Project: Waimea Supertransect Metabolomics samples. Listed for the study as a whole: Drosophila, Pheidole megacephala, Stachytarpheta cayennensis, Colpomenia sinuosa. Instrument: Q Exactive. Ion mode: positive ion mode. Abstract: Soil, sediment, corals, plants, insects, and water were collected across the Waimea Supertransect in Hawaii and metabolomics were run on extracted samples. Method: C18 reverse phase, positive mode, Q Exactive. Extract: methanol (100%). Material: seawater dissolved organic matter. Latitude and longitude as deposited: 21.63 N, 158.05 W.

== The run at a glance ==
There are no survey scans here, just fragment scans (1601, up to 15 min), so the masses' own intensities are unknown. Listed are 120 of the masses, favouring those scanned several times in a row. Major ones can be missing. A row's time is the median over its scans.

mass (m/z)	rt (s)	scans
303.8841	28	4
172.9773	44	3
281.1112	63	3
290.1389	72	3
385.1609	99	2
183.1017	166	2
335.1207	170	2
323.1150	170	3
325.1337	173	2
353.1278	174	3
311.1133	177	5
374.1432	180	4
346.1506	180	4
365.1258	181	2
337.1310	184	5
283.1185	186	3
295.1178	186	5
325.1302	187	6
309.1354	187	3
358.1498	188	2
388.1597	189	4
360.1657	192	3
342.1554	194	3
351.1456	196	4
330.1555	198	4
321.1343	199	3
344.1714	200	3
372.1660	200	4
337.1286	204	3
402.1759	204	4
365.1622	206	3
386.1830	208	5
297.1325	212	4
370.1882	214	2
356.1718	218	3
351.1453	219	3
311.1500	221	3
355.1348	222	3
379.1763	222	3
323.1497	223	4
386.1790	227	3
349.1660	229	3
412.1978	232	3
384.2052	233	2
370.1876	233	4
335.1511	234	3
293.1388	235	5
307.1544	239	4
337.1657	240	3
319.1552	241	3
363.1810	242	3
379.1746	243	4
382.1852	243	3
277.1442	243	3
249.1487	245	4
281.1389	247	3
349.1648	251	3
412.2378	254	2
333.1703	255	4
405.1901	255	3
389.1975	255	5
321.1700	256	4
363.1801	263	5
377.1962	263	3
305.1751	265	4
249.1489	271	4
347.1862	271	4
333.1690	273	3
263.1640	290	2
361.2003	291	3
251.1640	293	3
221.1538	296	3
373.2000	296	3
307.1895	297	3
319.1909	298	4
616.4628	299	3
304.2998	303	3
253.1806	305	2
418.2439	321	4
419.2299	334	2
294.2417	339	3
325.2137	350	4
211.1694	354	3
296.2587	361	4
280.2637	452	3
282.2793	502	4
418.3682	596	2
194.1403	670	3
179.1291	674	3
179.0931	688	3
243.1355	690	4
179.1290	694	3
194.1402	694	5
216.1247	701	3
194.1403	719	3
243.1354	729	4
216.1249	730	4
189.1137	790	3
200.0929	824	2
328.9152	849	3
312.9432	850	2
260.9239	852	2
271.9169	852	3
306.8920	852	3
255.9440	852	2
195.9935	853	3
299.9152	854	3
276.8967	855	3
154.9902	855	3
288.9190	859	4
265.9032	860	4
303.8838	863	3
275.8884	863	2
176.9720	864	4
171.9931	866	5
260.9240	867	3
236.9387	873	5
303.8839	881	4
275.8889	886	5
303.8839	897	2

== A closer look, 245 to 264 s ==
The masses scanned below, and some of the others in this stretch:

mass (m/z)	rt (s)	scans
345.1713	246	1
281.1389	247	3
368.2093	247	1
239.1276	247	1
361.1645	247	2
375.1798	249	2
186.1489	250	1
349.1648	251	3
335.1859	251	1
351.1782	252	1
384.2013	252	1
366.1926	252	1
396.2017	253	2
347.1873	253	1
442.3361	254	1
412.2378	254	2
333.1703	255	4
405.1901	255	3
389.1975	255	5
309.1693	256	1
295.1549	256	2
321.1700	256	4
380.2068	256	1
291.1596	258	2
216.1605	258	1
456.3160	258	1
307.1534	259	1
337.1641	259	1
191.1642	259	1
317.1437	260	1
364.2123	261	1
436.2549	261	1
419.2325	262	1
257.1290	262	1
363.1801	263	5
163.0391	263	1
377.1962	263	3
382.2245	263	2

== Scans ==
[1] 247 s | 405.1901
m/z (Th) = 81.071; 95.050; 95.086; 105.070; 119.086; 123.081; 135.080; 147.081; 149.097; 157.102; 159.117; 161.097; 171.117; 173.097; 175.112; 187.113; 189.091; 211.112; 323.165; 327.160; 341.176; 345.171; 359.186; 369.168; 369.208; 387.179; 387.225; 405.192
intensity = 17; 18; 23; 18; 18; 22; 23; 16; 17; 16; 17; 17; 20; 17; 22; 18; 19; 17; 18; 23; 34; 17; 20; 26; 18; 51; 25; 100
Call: Ion C22H29O7+, likely [M+H]+ of C22H28O7; structure open.
Peak assignments:
- 81.071: C6H9+
- 95.050: C6H7O+
- 95.086: C7H11+
- 105.070: C8H9+
- 119.086: C9H11+
- 123.081: C8H11O+
- 135.080: C9H11O+
- 147.081: C10H11O+
- 149.097: C10H13O+
- 157.102: C12H13+
- 159.117: C12H15+
- 161.097: C11H13O+
- 171.117: C13H15+
- 173.097: C12H13O+
- 175.112: C12H15O+
- 187.113: C13H15O+
- 211.112: C15H15O+
- 323.165: C21H23O3+
- 327.160: C20H23O4+
- 341.176: C21H25O4+
- 345.171: C20H25O5+
- 359.186: C21H27O5+
- 405.192: C22H29O7+ (precursor)

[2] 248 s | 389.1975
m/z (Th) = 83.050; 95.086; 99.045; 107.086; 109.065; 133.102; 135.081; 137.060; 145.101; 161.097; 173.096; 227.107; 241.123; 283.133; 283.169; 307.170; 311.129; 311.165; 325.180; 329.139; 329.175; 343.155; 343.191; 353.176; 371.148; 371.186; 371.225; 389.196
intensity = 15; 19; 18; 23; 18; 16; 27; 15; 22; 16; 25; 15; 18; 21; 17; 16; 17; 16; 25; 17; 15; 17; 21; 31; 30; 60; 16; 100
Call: Best ion formula, uncertain: C22H29O6+. A better scan would help confirm this.
Peak assignments:
- 83.050: C5H7O+
- 95.086: C7H11+
- 99.045: C5H7O2+
- 107.086: C8H11+
- 109.065: C7H9O+
- 133.102: C10H13+
- 135.081: C9H11O+
- 137.060: C8H9O2+
- 145.101: C11H13+
- 161.097: C11H13O+
- 173.096: C12H13O+
- 227.107: C15H15O2+
- 241.123: C16H17O2+
- 283.133: C18H19O3+
- 283.169: C19H23O2+
- 307.170: C21H23O2+
- 311.129: C19H19O4+
- 311.165: C20H23O3+
- 325.180: C21H25O3+
- 329.139: C19H21O5+
- 329.175: C20H25O4+
- 343.155: C20H23O5+
- 343.191: C21H27O4+
- 353.176: C22H25O4+
- 371.186: C22H27O5+
- 389.196: C22H29O6+ (precursor)
Structure candidates for C22H28O6 [M+H]+, most likely first:
- Quassin, COC1=CC(C)C2CC3OC(=O)CC4C(C)=C(OC)C(=O)C(C2(C)C1=O)C34C: 0.20
- COC1=CC(C)C2CC3OC(=O)C=C4C(C)C5OCOC5C(C43C)C2(C)C1=O: 0.06
- Biscopyran, CC=C(OC)C(=O)C1OC2=C(C(C)=C1C)C(C)=C(C)C(C(=O)C(=CC)OC)O2: 0.06
- COC1=CC(C)C2CC3OC(=O)CC4C(C)=C(CO)C(=O)C(C2(C)C1=O)C34C: 0.03
- not listed: 0.65

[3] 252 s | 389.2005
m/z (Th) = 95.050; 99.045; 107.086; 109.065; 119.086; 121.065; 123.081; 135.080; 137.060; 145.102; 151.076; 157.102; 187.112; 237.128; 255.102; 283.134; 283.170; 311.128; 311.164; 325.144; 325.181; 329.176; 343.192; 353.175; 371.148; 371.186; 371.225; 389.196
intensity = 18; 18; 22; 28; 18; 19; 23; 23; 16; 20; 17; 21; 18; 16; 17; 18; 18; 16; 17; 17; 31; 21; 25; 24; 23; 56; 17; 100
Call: By mass alone: 157.102 C12H13+, 145.102 C11H13+, 123.081 C8H11O+, 121.065 C8H9O+, 119.086 C9H11+, 109.065 C7H9O+, 107.086 C8H11+, 99.045 C5H7O2+, 95.050 C6H7O+. No formula scored well. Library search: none.

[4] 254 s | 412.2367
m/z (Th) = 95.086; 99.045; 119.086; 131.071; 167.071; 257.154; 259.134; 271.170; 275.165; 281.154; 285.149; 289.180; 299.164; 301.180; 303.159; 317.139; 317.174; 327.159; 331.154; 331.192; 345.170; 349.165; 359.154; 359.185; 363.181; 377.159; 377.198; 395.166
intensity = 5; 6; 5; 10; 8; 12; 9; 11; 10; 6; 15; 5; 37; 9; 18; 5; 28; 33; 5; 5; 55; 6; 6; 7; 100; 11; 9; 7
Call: By mass alone: 131.071 C6H11O3+, 99.045 C5H7O2+. No formula scored well. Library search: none.

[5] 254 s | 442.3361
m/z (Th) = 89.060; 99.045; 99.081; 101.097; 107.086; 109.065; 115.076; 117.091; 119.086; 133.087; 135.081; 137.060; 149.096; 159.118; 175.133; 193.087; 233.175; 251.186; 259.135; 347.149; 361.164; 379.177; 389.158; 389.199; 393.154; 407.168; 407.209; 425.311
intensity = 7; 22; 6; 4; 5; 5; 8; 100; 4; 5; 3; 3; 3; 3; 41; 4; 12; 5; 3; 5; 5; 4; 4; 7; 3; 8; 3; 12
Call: [M+NH4]+ of C21H44O8; best candidate, uncertain: PPG (7), CC(O)COC(C)COC(C)COC(C)COC(C)COC(C)COC(C)CO. Class: Organooxygen compounds.
Peak assignments:
- 89.060: C4H9O2+
- 99.045: C5H7O2+
- 99.081: C6H11O+
- 101.097: C6H13O+
- 107.086: C8H11+
- 109.065: C7H9O+
- 115.076: C6H11O2+
- 117.091: C6H13O2+
- 133.087: C6H13O3+
- 175.133: C9H19O3+
- 233.175: C12H25O4+
- 251.186: C12H27O5+
- 425.311: C21H45O8+
Structure candidates for C21H44O8 [M+NH4]+, most likely first:
- PPG (7), CC(O)COC(C)COC(C)COC(C)COC(C)COC(C)COC(C)CO: 0.63
- CC(O)COCC(C)OCC(C)OCC(C)OCC(C)OCC(C)OCC(C)O: 0.04
- not listed: 0.33

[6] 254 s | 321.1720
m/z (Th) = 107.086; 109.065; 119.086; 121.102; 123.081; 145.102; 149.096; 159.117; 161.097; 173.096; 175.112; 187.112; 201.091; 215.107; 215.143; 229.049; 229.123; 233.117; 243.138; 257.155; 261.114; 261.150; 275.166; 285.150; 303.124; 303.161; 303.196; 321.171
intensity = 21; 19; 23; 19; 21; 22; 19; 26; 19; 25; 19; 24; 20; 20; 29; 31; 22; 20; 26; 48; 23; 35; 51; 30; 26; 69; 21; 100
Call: Ion C18H25O5+, likely [M+H]+ of C18H24O5; structure open.
Peak assignments:
- 107.086: C8H11+
- 109.065: C7H9O+
- 119.086: C9H11+
- 121.102: C9H13+
- 123.081: C8H11O+
- 145.102: C11H13+
- 149.096: C10H13O+
- 159.117: C12H15+
- 161.097: C11H13O+
- 173.096: C12H13O+
- 175.112: C12H15O+
- 187.112: C13H15O+
- 201.091: C13H13O2+
- 215.107: C14H15O2+
- 215.143: C15H19O+
- 229.123: C15H17O2+
- 233.117: C14H17O3+
- 257.155: C17H21O2+
- 261.114: C15H17O4+
- 261.150: C16H21O3+
- 275.166: C17H23O3+
- 285.150: C18H21O3+
- 303.161: C18H23O4+
- 321.171: C18H25O5+ (precursor)

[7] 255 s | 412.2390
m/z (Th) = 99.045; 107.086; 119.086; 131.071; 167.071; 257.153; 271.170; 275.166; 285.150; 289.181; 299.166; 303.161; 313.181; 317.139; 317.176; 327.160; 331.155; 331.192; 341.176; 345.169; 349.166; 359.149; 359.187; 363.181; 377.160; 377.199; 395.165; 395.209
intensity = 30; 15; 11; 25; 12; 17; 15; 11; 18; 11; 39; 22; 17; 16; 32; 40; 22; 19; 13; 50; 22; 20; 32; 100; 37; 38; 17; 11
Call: By mass alone: 131.071 C6H11O3+, 119.086 C9H11+, 107.086 C8H11+, 99.045 C5H7O2+. No formula scored well. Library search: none.

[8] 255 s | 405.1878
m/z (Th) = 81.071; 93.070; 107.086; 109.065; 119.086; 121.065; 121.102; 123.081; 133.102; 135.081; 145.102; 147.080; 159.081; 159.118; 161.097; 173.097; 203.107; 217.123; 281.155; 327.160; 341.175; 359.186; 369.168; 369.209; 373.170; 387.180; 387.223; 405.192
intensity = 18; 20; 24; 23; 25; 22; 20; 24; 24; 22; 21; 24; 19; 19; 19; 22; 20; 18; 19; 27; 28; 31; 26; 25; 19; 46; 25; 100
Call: Best ion formula, uncertain: C20H30NaO7+. A better scan would help confirm this.
Peak assignments:
- 81.071: C6H9+
- 93.070: C7H9+
- 107.086: C8H11+
- 109.065: C7H9O+
- 119.086: C9H11+
- 121.065: C8H9O+
- 121.102: C9H13+
- 123.081: C8H11O+
- 133.102: C10H13+
- 135.081: C9H11O+
- 145.102: C11H13+
- 147.080: C10H11O+
- 159.081: C11H11O+
- 159.118: C12H15+
- 161.097: C11H13O+
- 173.097: C12H13O+
- 203.107: C13H15O2+
- 217.123: C14H17O2+
- 281.155: C19H21O2+
- 327.160: C20H23O4+
- 387.180: C20H28NaO6+
- 405.192: C20H30NaO7+ (precursor)

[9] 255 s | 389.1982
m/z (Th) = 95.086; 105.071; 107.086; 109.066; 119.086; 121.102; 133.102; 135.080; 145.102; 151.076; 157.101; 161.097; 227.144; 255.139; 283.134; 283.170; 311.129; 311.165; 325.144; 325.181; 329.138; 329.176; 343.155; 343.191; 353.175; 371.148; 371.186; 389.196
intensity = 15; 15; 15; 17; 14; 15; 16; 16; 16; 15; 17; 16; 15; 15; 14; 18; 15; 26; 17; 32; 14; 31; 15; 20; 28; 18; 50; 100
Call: Best ion formula, uncertain: C22H29O6+.
Peak assignments:
- 95.086: C7H11+
- 105.071: C8H9+
- 107.086: C8H11+
- 109.066: C7H9O+
- 119.086: C9H11+
- 121.102: C9H13+
- 133.102: C10H13+
- 135.080: C9H11O+
- 145.102: C11H13+
- 151.076: C9H11O2+
- 157.101: C12H13+
- 161.097: C11H13O+
- 227.144: C16H19O+
- 255.139: C17H19O2+
- 283.134: C18H19O3+
- 283.170: C19H23O2+
- 311.129: C19H19O4+
- 311.165: C20H23O3+
- 325.144: C20H21O4+
- 325.181: C21H25O3+
- 329.138: C19H21O5+
- 329.176: C20H25O4+
- 343.155: C20H23O5+
- 343.191: C21H27O4+
- 353.175: C22H25O4+
- 371.186: C22H27O5+
- 389.196: C22H29O6+ (precursor)

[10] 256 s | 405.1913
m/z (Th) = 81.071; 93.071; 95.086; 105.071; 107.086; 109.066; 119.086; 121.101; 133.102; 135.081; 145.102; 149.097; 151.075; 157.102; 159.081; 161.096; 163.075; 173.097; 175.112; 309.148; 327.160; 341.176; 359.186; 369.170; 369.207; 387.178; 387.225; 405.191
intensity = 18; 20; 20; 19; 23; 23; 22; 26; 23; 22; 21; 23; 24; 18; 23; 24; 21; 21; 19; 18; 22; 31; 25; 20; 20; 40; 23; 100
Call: Ion C22H29O7+, likely [M+H]+ of C22H28O7; structure open.
Peak assignments:
- 81.071: C6H9+
- 93.071: C7H9+
- 95.086: C7H11+
- 105.071: C8H9+
- 107.086: C8H11+
- 109.066: C7H9O+
- 119.086: C9H11+
- 121.101: C9H13+
- 133.102: C10H13+
- 135.081: C9H11O+
- 145.102: C11H13+
- 149.097: C10H13O+
- 151.075: C9H11O2+
- 157.102: C12H13+
- 159.081: C11H11O+
- 163.075: C10H11O2+
- 173.097: C12H13O+
- 175.112: C12H15O+
- 327.160: C20H23O4+
- 341.176: C21H25O4+
- 359.186: C21H27O5+
- 369.170: C22H25O5+
- 405.191: C22H29O7+ (precursor)

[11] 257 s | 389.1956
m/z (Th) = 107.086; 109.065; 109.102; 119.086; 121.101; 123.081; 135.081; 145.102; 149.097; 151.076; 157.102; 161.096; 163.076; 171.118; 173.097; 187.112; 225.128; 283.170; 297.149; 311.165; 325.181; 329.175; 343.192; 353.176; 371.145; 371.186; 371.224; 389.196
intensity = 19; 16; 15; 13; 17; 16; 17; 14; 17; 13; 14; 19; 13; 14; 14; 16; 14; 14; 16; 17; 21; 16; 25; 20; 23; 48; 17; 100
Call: Ion C22H29O6+, likely [M+H]+ of C22H28O6; structure open.
Peak assignments:
- 107.086: C8H11+
- 109.065: C7H9O+
- 109.102: C8H13+
- 119.086: C9H11+
- 121.101: C9H13+
- 123.081: C8H11O+
- 135.081: C9H11O+
- 145.102: C11H13+
- 149.097: C10H13O+
- 151.076: C9H11O2+
- 157.102: C12H13+
- 161.096: C11H13O+
- 163.076: C10H11O2+
- 171.118: C13H15+
- 173.097: C12H13O+
- 187.112: C13H15O+
- 225.128: C16H17O+
- 283.170: C19H23O2+
- 297.149: C19H21O3+
- 311.165: C20H23O3+
- 325.181: C21H25O3+
- 329.175: C20H25O4+
- 343.192: C21H27O4+
- 353.176: C22H25O4+
- 371.186: C22H27O5+
- 389.196: C22H29O6+ (precursor)
Structure candidates for C22H28O6 [M+H]+, most likely first:
- Quassin, COC1=CC(C)C2CC3OC(=O)CC4C(C)=C(OC)C(=O)C(C2(C)C1=O)C34C: 0.44
- COC1=CC(C)C2CC3OC(=O)C=C4C(C)C5OCOC5C(C43C)C2(C)C1=O: 0.08
- COC1=CC(C)C2CC3OC(=O)CC4C(C)=C(CO)C(=O)C(C2(C)C1=O)C34C: 0.05
- not listed: 0.43

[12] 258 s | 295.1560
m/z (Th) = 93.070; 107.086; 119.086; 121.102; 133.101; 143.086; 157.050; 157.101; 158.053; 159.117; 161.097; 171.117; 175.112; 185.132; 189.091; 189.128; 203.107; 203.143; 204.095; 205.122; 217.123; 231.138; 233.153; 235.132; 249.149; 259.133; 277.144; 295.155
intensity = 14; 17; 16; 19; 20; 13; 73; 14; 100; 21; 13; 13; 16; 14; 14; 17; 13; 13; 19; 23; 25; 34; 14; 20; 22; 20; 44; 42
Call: Best ion formula, uncertain: C16H23O5+.
Peak assignments:
- 93.070: C7H9+
- 107.086: C8H11+
- 119.086: C9H11+
- 121.102: C9H13+
- 133.101: C10H13+
- 143.086: C11H11+
- 157.050: C7H9O4+
- 157.101: C12H13+
- 159.117: C12H15+
- 161.097: C11H13O+
- 171.117: C13H15+
- 175.112: C12H15O+
- 185.132: C14H17+
- 189.091: C12H13O2+
- 189.128: C13H17O+
- 203.107: C13H15O2+
- 203.143: C14H19O+
- 204.095: C16H12+•
- 205.122: C13H17O2+
- 217.123: C14H17O2+
- 231.138: C15H19O2+
- 249.149: C15H21O3+
- 259.133: C16H19O3+
- 277.144: C16H21O4+
- 295.155: C16H23O5+ (precursor)

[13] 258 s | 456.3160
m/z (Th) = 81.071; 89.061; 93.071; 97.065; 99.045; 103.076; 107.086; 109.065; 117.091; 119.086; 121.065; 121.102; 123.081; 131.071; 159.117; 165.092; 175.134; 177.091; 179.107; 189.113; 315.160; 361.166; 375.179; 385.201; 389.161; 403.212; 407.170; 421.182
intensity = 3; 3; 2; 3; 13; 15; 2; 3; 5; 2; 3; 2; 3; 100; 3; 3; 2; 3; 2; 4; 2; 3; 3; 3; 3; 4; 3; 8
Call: By mass alone: 131.071 C6H11O3+, 117.091 C6H13O2+, 103.076 C5H11O2+, 99.045 C5H7O2+. Ranked ion formulas (unconfirmed): C21H46NO9+, score 0.34; C25H46NO4S+, score 0.10. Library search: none.

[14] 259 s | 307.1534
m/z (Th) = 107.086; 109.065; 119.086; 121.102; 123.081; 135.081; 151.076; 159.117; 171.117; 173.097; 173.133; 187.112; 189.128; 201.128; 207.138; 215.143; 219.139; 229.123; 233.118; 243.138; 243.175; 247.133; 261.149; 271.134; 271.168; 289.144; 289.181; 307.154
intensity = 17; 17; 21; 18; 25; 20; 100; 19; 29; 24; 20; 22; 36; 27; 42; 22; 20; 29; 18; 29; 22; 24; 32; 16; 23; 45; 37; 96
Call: Ion C17H23O5+, likely [M+H]+ of C17H22O5; structure open.
Peak assignments:
- 107.086: C8H11+
- 109.065: C7H9O+
- 119.086: C9H11+
- 121.102: C9H13+
- 123.081: C8H11O+
- 135.081: C9H11O+
- 151.076: C9H11O2+
- 159.117: C12H15+
- 171.117: C13H15+
- 173.097: C12H13O+
- 173.133: C13H17+
- 187.112: C13H15O+
- 189.128: C13H17O+
- 201.128: C14H17O+
- 207.138: C13H19O2+
- 215.143: C15H19O+
- 219.139: C14H19O2+
- 229.123: C15H17O2+
- 233.118: C14H17O3+
- 243.138: C16H19O2+
- 247.133: C15H19O3+
- 261.149: C16H21O3+
- 271.134: C17H19O3+
- 289.144: C17H21O4+
- 307.154: C17H23O5+ (precursor)
Structure candidates for C17H22O5 [M+H]+, most likely first:
- Tenulin, CC1CC2OC(=O)C3(C)C2C(OC3(C)O)C2(C)C(=O)C=CC12: 0.10
- Arnicolide A, CC(=O)OC1C2C(CC(C)C3C=CC(=O)C31C)OC(=O)C2C: 0.04
- not listed: 0.86

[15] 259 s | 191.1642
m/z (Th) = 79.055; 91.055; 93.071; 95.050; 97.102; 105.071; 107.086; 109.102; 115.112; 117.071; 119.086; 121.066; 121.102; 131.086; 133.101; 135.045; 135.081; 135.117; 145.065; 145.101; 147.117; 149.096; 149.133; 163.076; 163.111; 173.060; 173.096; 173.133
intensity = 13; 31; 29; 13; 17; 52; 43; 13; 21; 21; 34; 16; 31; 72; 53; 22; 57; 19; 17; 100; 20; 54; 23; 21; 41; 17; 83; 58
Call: Ion C10H23O3+, likely [M+H]+ of C10H22O3; structure open. Much of the strong signal is not assigned to this ion.

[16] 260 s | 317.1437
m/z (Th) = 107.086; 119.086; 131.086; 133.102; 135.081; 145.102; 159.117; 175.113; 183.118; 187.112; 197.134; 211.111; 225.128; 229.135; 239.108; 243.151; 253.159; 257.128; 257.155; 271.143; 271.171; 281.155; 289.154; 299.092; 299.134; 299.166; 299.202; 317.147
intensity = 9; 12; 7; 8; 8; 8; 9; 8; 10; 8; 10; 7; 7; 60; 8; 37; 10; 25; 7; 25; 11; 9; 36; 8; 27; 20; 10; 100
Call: Probably not a sample metabolite as such: calcium adduct ion, CaC12H27N3O2S+.

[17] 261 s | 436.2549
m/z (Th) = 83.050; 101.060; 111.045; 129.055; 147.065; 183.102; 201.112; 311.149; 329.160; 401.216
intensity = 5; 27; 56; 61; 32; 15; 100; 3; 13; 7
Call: [M+NH4]+ of C20H34O9, probably (AA-BD)2 linear, O=C(O)CCCCC(=O)OCCCCOC(=O)CCCCC(=O)OCCCCO. Class: Hydroxy acids and derivatives.
Peak assignments:
- 83.050: C5H7O+
- 101.060: C5H9O2+ (piece *CCCCC(=O)O)
- 111.045: C6H7O2+
- 129.055: C6H9O3+
- 147.065: C6H11O4+ (piece *OC(=O)CCCCC(=O)O)
- 183.102: C10H15O3+
- 201.112: C10H17O4+
Structure candidates for C20H34O9 [M+NH4]+, most likely first:
- (AA-BD)2 linear, O=C(O)CCCCC(=O)OCCCCOC(=O)CCCCC(=O)OCCCCO: 0.82
- not listed: 0.18

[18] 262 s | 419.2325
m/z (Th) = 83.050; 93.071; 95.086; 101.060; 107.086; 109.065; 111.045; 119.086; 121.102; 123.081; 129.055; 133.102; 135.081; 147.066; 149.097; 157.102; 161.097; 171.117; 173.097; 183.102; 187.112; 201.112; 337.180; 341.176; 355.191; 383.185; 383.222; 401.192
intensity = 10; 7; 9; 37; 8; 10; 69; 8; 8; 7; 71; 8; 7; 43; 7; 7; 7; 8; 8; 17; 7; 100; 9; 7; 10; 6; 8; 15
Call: By mass alone: 171.117 C13H15+, 157.102 C12H13+, 149.097 C10H13O+, 133.102 C10H13+, 129.055 C6H9O3+, 123.081 C8H11O+, 121.102 C9H13+, 119.086 C9H11+, 111.045 C6H7O2+, 109.065 C7H9O+, 107.086 C8H11+, 101.060 C5H9O2+, 95.086 C7H11+, 93.071 C7H9+, 83.050 C5H7O+. Ranked ion formulas (unconfirmed): C22H37NaO4P+, score 0.11. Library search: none.

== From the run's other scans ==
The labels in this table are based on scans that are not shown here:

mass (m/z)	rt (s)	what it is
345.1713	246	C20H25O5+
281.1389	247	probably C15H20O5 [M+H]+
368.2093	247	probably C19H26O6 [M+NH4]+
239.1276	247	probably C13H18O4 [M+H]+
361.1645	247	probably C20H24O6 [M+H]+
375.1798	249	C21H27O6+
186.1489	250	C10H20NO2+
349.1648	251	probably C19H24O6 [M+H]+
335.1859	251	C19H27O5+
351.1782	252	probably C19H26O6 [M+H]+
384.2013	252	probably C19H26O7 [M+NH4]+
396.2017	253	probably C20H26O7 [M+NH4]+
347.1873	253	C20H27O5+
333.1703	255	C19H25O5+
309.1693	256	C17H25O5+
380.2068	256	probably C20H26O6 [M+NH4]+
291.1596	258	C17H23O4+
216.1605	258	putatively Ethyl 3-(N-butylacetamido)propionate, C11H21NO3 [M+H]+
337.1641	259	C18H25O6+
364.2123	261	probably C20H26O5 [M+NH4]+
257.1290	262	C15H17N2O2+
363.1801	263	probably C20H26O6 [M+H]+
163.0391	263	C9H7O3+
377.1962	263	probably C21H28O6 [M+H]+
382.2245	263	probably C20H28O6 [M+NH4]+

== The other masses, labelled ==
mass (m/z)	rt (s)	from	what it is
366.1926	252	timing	probably [M+NH4]+ of the molecule that gives 349.1648 (C19H24O6)
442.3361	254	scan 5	tentatively PPG (7), C21H44O8 [M+NH4]+, usually a lab contaminant
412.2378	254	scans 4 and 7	not assigned
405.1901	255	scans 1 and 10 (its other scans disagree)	probably C22H28O7 [M+H]+
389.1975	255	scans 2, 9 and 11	probably C22H28O6 [M+H]+
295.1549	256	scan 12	tentatively C16H23O5+
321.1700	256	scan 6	probably C18H24O5 [M+H]+
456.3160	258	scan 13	not assigned
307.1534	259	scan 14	probably C17H22O5 [M+H]+
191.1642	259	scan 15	probably C10H22O3 [M+H]+ (the spectrum may be mixed)
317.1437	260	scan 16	probably a calcium adduct ion
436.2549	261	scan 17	likely (AA-BD)2 linear, C20H34O9 [M+NH4]+, usually a lab contaminant
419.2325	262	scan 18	not assigned

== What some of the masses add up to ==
- At 251 s, 2 masses probably come from one molecule, C19H24O6: 349.1648 [M+H]+ and 366.1926 [M+NH4]+.